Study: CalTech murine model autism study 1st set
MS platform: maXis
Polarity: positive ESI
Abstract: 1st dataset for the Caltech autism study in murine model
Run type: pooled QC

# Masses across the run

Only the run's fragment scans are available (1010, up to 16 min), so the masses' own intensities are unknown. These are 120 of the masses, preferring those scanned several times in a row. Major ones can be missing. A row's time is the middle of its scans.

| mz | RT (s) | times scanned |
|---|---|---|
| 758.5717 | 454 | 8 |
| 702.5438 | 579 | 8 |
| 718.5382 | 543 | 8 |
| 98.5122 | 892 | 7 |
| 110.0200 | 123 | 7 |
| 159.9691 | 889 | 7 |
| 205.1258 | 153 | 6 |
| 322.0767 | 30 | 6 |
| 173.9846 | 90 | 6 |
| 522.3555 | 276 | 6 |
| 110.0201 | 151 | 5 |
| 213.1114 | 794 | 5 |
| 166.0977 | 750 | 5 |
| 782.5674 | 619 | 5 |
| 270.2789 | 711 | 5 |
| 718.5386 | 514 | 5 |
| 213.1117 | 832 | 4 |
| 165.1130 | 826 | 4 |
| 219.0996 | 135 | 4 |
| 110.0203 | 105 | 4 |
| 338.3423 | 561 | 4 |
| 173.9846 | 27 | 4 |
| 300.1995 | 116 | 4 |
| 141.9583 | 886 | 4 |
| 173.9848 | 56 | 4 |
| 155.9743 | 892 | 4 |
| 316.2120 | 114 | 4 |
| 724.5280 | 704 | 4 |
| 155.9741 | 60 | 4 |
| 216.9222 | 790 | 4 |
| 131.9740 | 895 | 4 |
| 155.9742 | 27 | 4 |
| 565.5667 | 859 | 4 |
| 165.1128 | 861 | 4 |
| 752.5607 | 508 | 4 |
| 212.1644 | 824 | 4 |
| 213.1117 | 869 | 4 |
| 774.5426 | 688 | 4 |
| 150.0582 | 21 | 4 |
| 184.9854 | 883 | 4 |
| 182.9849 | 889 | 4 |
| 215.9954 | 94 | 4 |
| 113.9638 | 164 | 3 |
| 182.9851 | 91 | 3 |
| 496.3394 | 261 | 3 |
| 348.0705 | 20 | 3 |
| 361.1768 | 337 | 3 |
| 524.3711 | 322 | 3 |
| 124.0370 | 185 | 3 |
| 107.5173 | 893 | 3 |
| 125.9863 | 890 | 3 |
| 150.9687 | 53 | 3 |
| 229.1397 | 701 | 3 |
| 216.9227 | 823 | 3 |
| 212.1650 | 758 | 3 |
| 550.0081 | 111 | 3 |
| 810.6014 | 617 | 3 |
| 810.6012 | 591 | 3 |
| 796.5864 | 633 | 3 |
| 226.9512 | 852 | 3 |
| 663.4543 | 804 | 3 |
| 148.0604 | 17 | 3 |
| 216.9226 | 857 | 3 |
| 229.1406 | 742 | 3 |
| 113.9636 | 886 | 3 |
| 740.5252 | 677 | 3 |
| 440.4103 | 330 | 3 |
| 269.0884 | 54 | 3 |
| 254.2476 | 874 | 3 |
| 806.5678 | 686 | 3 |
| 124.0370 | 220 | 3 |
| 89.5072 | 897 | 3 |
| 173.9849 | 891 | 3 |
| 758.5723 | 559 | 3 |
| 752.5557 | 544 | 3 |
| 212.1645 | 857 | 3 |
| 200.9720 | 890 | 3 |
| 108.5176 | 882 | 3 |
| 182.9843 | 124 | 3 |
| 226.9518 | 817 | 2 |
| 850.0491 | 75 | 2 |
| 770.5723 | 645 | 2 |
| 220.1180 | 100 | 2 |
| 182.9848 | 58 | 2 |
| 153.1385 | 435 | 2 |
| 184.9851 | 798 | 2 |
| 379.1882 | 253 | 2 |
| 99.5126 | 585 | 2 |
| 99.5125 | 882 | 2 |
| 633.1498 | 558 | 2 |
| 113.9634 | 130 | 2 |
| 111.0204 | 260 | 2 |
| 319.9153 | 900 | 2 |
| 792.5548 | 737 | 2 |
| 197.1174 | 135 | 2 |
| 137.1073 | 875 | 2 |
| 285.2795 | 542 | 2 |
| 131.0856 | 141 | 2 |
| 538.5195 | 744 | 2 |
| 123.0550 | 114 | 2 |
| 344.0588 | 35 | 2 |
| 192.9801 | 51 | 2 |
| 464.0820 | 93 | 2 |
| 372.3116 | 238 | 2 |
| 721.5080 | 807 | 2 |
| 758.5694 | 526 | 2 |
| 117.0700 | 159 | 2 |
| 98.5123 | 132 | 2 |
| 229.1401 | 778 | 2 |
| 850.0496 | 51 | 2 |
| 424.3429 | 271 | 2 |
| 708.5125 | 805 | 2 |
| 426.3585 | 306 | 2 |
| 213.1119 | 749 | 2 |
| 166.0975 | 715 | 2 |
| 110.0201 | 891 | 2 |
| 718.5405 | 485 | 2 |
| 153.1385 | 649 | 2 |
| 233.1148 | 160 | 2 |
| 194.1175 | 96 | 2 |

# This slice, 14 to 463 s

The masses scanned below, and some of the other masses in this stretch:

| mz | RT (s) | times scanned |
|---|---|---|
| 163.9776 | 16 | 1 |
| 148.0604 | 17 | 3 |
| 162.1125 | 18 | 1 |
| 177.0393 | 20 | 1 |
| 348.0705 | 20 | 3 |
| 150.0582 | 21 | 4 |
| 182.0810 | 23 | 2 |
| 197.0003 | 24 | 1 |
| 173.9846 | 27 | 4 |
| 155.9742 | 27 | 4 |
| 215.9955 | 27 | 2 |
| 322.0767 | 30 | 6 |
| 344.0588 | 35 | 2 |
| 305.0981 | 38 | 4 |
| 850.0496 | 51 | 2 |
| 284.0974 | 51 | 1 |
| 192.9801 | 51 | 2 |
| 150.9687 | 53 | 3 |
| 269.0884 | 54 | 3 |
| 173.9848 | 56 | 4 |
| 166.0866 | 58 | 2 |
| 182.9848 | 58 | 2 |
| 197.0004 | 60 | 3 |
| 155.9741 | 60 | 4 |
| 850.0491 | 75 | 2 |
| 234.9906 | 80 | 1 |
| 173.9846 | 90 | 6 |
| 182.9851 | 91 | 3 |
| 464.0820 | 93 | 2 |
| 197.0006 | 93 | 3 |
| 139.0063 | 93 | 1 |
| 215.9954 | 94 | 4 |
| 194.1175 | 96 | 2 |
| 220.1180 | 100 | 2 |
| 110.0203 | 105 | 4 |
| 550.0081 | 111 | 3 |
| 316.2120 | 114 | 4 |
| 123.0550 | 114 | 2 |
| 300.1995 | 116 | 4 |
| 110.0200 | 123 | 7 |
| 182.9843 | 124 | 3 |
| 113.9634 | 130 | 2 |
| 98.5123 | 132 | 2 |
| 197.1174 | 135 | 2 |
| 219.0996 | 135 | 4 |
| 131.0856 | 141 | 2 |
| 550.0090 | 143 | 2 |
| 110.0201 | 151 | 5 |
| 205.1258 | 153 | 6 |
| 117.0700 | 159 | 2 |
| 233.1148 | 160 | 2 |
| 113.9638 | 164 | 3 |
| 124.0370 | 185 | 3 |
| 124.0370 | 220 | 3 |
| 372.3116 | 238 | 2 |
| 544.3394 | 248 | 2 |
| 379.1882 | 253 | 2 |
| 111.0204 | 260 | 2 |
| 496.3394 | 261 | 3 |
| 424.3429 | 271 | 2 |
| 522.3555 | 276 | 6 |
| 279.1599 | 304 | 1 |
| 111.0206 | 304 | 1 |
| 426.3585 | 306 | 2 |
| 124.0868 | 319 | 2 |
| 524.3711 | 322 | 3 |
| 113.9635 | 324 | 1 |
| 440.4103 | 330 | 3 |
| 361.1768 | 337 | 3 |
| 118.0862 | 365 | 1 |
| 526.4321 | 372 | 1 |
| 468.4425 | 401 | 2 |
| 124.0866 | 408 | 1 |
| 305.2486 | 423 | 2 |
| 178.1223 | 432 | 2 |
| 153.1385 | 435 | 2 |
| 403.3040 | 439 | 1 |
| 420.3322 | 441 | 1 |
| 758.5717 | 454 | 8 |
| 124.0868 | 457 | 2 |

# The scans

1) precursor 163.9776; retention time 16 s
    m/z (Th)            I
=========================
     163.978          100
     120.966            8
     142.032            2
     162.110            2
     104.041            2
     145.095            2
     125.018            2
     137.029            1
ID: Ion formula probably C2H7KNO3S+. This ion alone may not settle the call.

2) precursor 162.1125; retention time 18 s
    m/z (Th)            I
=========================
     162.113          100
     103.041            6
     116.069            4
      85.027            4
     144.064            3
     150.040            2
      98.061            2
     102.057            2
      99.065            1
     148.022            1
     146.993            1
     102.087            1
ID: Ion formula C7H16NO3+; adduct and structure open. This scan alone may not settle the call.

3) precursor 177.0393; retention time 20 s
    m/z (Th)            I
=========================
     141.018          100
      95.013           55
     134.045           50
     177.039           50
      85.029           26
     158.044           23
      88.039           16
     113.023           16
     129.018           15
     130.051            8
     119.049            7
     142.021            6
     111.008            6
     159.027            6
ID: Ion formula probably C6H9O6+.
Assigned peaks:
  177.039 C6H9O6+ precursor
  159.027 C6H7O5+ (H2O lost)
  141.018 C6H5O4+ (2 H2O lost)
  129.018 C5H5O4+ (CH4O2 lost)
  113.023 C5H5O3+ (CH2O2 + H2O lost)
  111.008 C5H3O3+
  95.013 C5H3O2+
  85.029 C4H5O2+ (C2H4O4 lost)
Structure candidates for C6H8O6 [M+H]+, most likely first:
  Ascorbic acid, O=C1OC(C(O)CO)C(O)=C1O 0.11
  not listed 0.89

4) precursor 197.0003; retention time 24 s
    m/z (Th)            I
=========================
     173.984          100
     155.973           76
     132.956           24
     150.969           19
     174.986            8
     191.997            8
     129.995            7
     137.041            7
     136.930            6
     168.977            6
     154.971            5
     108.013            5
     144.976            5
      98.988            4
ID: Likely inorganic or metal-containing ion.

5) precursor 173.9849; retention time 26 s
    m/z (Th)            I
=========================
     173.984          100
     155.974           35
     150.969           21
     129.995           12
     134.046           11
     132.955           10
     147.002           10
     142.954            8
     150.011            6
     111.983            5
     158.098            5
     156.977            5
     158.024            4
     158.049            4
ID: Ion C5H4NO4S+, likely [M+H]+ of C5H3NO4S; structure open.

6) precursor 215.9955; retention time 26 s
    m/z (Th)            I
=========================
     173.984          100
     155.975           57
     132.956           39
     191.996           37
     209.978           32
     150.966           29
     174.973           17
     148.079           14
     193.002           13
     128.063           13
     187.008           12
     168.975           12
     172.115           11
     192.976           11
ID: Likely inorganic or metal-containing ion.

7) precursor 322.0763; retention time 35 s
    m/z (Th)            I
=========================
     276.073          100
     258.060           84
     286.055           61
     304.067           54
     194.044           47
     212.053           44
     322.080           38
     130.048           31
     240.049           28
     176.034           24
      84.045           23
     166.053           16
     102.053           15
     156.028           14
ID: Ion C11H16NO10+, likely [M+H]+ of C11H15NO10; structure open. Likely class: Carboxylic acids and derivatives.
Assigned peaks:
  304.067 C11H14NO9+ (H2O lost)
  286.055 C11H12NO8+ (2 H2O lost)
  258.060 C10H12NO7+ (CH2O2 + H2O lost)
  240.049 C10H10NO6+
  194.044 C9H8NO4+
  176.034 C9H6NO3+
  156.028 C6H6NO4+
  130.048 C5H8NO3+
  84.045 C4H6NO+
Structure candidates for C11H15NO10 [M+H]+, most likely first:
  O=C(O)CCC(NC(=O)CC(O)(CC(=O)O)C(=O)O)C(=O)O 0.19
  O=C(O)CCC(NC(=O)C(O)(CC(=O)O)CC(=O)O)C(=O)O 0.06
  not listed 0.75

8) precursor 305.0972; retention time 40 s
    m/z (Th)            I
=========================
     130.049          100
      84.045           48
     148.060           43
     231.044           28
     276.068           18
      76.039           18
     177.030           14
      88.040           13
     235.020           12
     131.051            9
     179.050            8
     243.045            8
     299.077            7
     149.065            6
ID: Ion C11H17N2O8+, likely [M+H]+ of C11H16N2O8; structure open.
Assigned peaks:
  276.068 C10H14NO8+ (CH3N lost)
  235.020 C6H7N2O8+ (C5H10 lost)
  177.030 C8H5N2O3+
  148.060 C5H10NO4+
  130.049 C5H8NO3+
  84.045 C4H6NO+
  76.039 C2H6NO2+
Structure candidates for C11H16N2O8 [M+H]+, most likely first:
  spaglumic acid, CC(=O)NC(CC(=O)O)C(=O)NC(CCC(=O)O)C(=O)O 0.13
  CC(=O)NC(CC(=O)NC(CCC(=O)O)C(=O)O)C(=O)O 0.08
  not listed 0.79

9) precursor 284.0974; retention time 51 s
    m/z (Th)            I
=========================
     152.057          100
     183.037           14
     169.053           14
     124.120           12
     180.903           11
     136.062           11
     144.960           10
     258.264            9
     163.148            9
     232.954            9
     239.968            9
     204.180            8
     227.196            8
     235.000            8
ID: Ion C10H14N5O5+, likely [M+H]+ of C10H13N5O5; structure open. Likely class: Purine nucleosides. This scan alone may not settle the call.
Assigned peaks:
  183.037 C5H5N5O3+•
  152.057 C5H6N5O+
Structure candidates for C10H13N5O5 [M+H]+, most likely first:
  Guanosine, Nc1nc2c(ncn2C2OC(CO)C(O)C2O)c(=O)[nH]1 0.11
  Crotonoside, Nc1nc(O)nc2c1ncn2C1OC(CO)C(O)C1O 0.04
  not listed 0.85

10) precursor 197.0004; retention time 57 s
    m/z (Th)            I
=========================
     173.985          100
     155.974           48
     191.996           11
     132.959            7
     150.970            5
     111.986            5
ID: Likely inorganic or metal-containing ion.

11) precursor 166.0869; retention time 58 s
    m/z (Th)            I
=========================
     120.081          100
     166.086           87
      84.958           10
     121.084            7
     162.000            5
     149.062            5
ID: Likely Phenylalanine, NC(Cc1ccccc1)C(=O)O (C9H11NO2, [M+H]+). This scan alone may not settle the call.
Assigned peaks:
  166.086 C9H12NO2+ precursor
  120.081 C8H10N+ phenylalanine immonium
Structure candidates for C9H11NO2 [M+H]+, most likely first:
  Phenylalanine, NC(Cc1ccccc1)C(=O)O 0.70
  not listed 0.30

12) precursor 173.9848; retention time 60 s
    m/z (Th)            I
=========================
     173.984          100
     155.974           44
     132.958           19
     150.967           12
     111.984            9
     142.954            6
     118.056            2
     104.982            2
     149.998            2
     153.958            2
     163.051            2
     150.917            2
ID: Likely inorganic or metal-containing ion.

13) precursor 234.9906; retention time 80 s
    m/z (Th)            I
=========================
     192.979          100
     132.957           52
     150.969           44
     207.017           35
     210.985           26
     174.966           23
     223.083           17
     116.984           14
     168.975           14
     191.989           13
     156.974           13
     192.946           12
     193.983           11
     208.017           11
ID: Ion formula probably C9H9Cl2O3+. This scan alone may not settle the call. Some main peaks are unassigned, so the spectrum may be mixed.

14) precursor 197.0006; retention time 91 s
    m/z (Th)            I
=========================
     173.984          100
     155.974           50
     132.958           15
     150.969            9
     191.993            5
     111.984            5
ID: Likely inorganic or metal-containing ion.

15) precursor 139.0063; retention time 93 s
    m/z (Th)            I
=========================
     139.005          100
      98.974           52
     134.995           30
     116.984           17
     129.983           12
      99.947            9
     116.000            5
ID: Likely inorganic or metal-containing ion.

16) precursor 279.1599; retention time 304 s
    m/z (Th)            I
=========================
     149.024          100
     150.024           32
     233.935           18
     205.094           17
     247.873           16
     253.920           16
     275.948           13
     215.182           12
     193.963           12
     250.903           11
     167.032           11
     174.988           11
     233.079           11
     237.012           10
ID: Ion C16H23O4+, likely [M+H]+ of C16H22O4; structure open. Some main peaks are unassigned, so the spectrum may be mixed.

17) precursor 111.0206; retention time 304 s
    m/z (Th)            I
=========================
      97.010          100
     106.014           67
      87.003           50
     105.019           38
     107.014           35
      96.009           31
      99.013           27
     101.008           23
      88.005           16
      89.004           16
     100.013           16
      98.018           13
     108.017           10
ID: Formula: undetermined. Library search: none.

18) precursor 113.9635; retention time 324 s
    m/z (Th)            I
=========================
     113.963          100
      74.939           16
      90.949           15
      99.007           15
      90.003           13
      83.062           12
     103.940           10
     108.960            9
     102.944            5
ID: Likely iron adduct ion: FeC2H4NO+. This scan alone may not settle the call.

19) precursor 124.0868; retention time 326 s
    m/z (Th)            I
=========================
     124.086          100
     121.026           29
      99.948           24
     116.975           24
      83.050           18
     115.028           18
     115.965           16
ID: Ion formula probably C6H10N3+. This scan alone may not settle the call.

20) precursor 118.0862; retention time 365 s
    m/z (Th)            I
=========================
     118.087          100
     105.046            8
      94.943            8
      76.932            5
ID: Ion formula C5H12NO2+; adduct and structure open.

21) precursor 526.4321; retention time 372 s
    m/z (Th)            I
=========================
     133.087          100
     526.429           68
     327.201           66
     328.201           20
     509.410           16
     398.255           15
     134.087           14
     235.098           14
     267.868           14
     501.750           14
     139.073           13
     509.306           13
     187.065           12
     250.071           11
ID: Ion formula probably C27H60NO8+. This spectrum alone may not be enough to confirm it.

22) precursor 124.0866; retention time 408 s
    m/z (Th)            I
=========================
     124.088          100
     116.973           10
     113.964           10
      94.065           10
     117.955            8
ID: Ion C6H10N3+, likely [M+H]+ of C6H9N3; structure open.

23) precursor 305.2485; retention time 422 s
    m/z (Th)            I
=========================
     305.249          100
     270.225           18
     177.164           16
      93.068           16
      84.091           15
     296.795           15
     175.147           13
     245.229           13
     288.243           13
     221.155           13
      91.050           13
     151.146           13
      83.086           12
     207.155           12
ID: Ion formula probably C20H33O2+.

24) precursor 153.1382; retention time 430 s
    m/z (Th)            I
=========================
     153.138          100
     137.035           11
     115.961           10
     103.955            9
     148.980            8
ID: Ion formula probably C9H17N2+.

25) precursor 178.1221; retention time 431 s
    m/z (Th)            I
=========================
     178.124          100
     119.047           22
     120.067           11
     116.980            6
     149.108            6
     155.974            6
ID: Ion formula probably C11H16NO+. This scan alone may not settle the call.

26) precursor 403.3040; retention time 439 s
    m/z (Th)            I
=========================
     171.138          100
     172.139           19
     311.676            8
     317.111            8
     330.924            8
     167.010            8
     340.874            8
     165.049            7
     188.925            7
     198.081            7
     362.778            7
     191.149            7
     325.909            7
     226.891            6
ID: Tentatively Triethylene glycol bis(2-ethylhexanoate), CCCCC(CC)C(=O)OCCOCCOCCOC(=O)C(CC)CCCC or a related isomer (C22H42O6, [M+H]+).
Assigned peaks:
  171.138 C10H19O2+
Structure candidates for C22H42O6 [M+H]+, most likely first:
  Triethylene glycol bis(2-ethylhexanoate), CCCCC(CC)C(=O)OCCOCCOCCOC(=O)C(CC)CCCC 0.18
  not listed 0.82

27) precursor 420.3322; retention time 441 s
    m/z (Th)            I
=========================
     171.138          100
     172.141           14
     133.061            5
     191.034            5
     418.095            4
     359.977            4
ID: Appears at about the same time as scan 26, and together they fit one molecule, C22H42O6, as [M+H]+ there and [M+NH4]+ here. The ion is then C22H46NO6+.
Assigned peaks:
  171.138 C10H19O2+

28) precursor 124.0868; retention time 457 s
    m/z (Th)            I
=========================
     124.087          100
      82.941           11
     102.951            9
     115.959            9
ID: Ion formula probably C6H10N3+.

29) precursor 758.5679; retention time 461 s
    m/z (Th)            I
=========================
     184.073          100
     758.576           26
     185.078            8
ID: A weak lead: PC 34:2, C42H80NO8P, [M+H]+.
Assigned peaks:
  184.073 C5H15NO4P+

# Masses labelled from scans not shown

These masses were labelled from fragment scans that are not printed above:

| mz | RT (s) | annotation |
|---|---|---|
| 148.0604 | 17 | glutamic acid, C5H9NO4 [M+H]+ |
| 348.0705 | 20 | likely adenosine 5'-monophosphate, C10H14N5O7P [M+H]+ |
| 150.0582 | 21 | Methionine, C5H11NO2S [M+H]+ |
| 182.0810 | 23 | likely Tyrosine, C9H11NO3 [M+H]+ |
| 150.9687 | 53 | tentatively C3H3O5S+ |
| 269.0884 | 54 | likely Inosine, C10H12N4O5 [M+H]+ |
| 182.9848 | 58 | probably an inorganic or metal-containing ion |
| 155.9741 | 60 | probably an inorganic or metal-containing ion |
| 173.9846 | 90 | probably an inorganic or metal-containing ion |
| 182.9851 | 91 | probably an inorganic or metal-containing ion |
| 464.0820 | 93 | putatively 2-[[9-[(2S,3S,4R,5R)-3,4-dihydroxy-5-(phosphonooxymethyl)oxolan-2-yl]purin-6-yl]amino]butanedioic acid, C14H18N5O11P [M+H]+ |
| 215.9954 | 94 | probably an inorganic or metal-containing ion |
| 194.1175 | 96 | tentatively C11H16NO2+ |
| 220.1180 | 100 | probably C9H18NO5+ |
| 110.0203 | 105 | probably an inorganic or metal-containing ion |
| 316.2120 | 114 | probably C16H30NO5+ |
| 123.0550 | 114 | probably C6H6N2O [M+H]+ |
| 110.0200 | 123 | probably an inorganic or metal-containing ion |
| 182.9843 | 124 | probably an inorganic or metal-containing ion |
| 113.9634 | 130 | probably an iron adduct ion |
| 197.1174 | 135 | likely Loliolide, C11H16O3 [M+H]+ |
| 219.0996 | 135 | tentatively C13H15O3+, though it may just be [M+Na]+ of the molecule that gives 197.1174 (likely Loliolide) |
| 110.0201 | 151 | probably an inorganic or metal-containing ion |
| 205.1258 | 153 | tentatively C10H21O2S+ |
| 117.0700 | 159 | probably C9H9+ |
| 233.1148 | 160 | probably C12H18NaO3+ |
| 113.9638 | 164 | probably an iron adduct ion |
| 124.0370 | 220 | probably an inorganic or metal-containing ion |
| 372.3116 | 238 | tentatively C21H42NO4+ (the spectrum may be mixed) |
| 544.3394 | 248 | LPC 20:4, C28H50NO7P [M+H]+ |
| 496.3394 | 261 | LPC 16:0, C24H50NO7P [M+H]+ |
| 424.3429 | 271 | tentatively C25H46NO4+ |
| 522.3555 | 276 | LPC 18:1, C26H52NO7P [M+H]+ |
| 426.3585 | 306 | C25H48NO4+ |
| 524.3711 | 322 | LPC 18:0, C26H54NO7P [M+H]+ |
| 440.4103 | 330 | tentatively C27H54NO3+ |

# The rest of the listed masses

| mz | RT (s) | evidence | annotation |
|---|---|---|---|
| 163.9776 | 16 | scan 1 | tentatively C2H7KNO3S+ |
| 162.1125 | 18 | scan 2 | probably C7H16NO3+ |
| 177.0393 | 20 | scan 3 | tentatively C6H9O6+ |
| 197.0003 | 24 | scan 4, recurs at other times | probably an inorganic or metal-containing ion (perhaps background, or a peak's tail) |
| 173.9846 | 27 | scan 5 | probably C5H3NO4S [M+H]+ |
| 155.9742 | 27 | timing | probably [M+H-H2O]+ of the molecule that gives 173.9846 (C5H3NO4S) |
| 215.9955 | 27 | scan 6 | probably an inorganic or metal-containing ion |
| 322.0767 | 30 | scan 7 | probably C11H15NO10 [M+H]+ |
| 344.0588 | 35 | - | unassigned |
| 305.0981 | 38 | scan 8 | probably C11H16N2O8 [M+H]+ |
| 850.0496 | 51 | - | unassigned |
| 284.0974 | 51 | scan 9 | probably C10H13N5O5 [M+H]+ |
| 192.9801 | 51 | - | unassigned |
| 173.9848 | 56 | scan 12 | probably an inorganic or metal-containing ion |
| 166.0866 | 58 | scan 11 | likely Phenylalanine, C9H11NO2 [M+H]+ |
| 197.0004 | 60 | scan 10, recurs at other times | probably an inorganic or metal-containing ion (perhaps background, or a peak's tail) |
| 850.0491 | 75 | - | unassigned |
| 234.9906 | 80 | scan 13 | tentatively C9H9Cl2O3+ (the spectrum may be mixed) |
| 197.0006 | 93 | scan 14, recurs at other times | probably an inorganic or metal-containing ion (perhaps background, or a peak's tail) |
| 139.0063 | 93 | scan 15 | probably an inorganic or metal-containing ion |
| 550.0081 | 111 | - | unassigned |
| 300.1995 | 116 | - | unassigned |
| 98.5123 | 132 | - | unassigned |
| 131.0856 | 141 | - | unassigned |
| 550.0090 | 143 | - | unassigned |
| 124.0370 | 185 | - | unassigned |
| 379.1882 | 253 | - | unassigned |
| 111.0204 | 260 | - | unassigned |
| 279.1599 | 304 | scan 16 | probably C16H22O4 [M+H]+ (the spectrum may be mixed) |
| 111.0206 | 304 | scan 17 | unassigned |
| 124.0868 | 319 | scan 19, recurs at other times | tentatively C6H10N3+ (perhaps background, or a peak's tail) |
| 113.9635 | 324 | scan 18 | probably an iron adduct ion |
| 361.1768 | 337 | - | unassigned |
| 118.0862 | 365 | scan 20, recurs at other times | probably C5H12NO2+ (perhaps background, or a peak's tail) |
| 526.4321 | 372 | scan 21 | tentatively C27H60NO8+ |
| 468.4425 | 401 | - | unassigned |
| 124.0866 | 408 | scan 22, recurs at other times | probably C6H9N3 [M+H]+ (perhaps background, or a peak's tail) |
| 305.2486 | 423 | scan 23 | tentatively C20H33O2+ |
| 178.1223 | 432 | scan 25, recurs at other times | tentatively C11H16NO+ (perhaps background, or a peak's tail) |
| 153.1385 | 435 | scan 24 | tentatively C9H17N2+ |
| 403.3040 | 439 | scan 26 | tentatively Triethylene glycol bis(2-ethylhexanoate) or an isomer, C22H42O6 [M+H]+, usually a lab contaminant |
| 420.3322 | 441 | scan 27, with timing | probably [M+NH4]+ of the molecule that gives 403.3040 (tentatively Triethylene glycol bis(2-ethylhexanoate) or an isomer), usually a lab contaminant |
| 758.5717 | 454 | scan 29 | tentatively PC 34:2, C42H80NO8P [M+H]+ |
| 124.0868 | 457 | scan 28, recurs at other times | tentatively C6H10N3+ (perhaps background, or a peak's tail) |

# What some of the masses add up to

- At 27 s, 2 masses probably come from one molecule, C5H3NO4S: 173.9846 [M+H]+ and 155.9742 [M+H-H2O]+.
- At 439 s, 2 masses probably come from one molecule, tentatively Triethylene glycol bis(2-ethylhexanoate) or an isomer (C22H42O6), usually a lab contaminant: 403.3040 [M+H]+ and 420.3322 [M+NH4]+.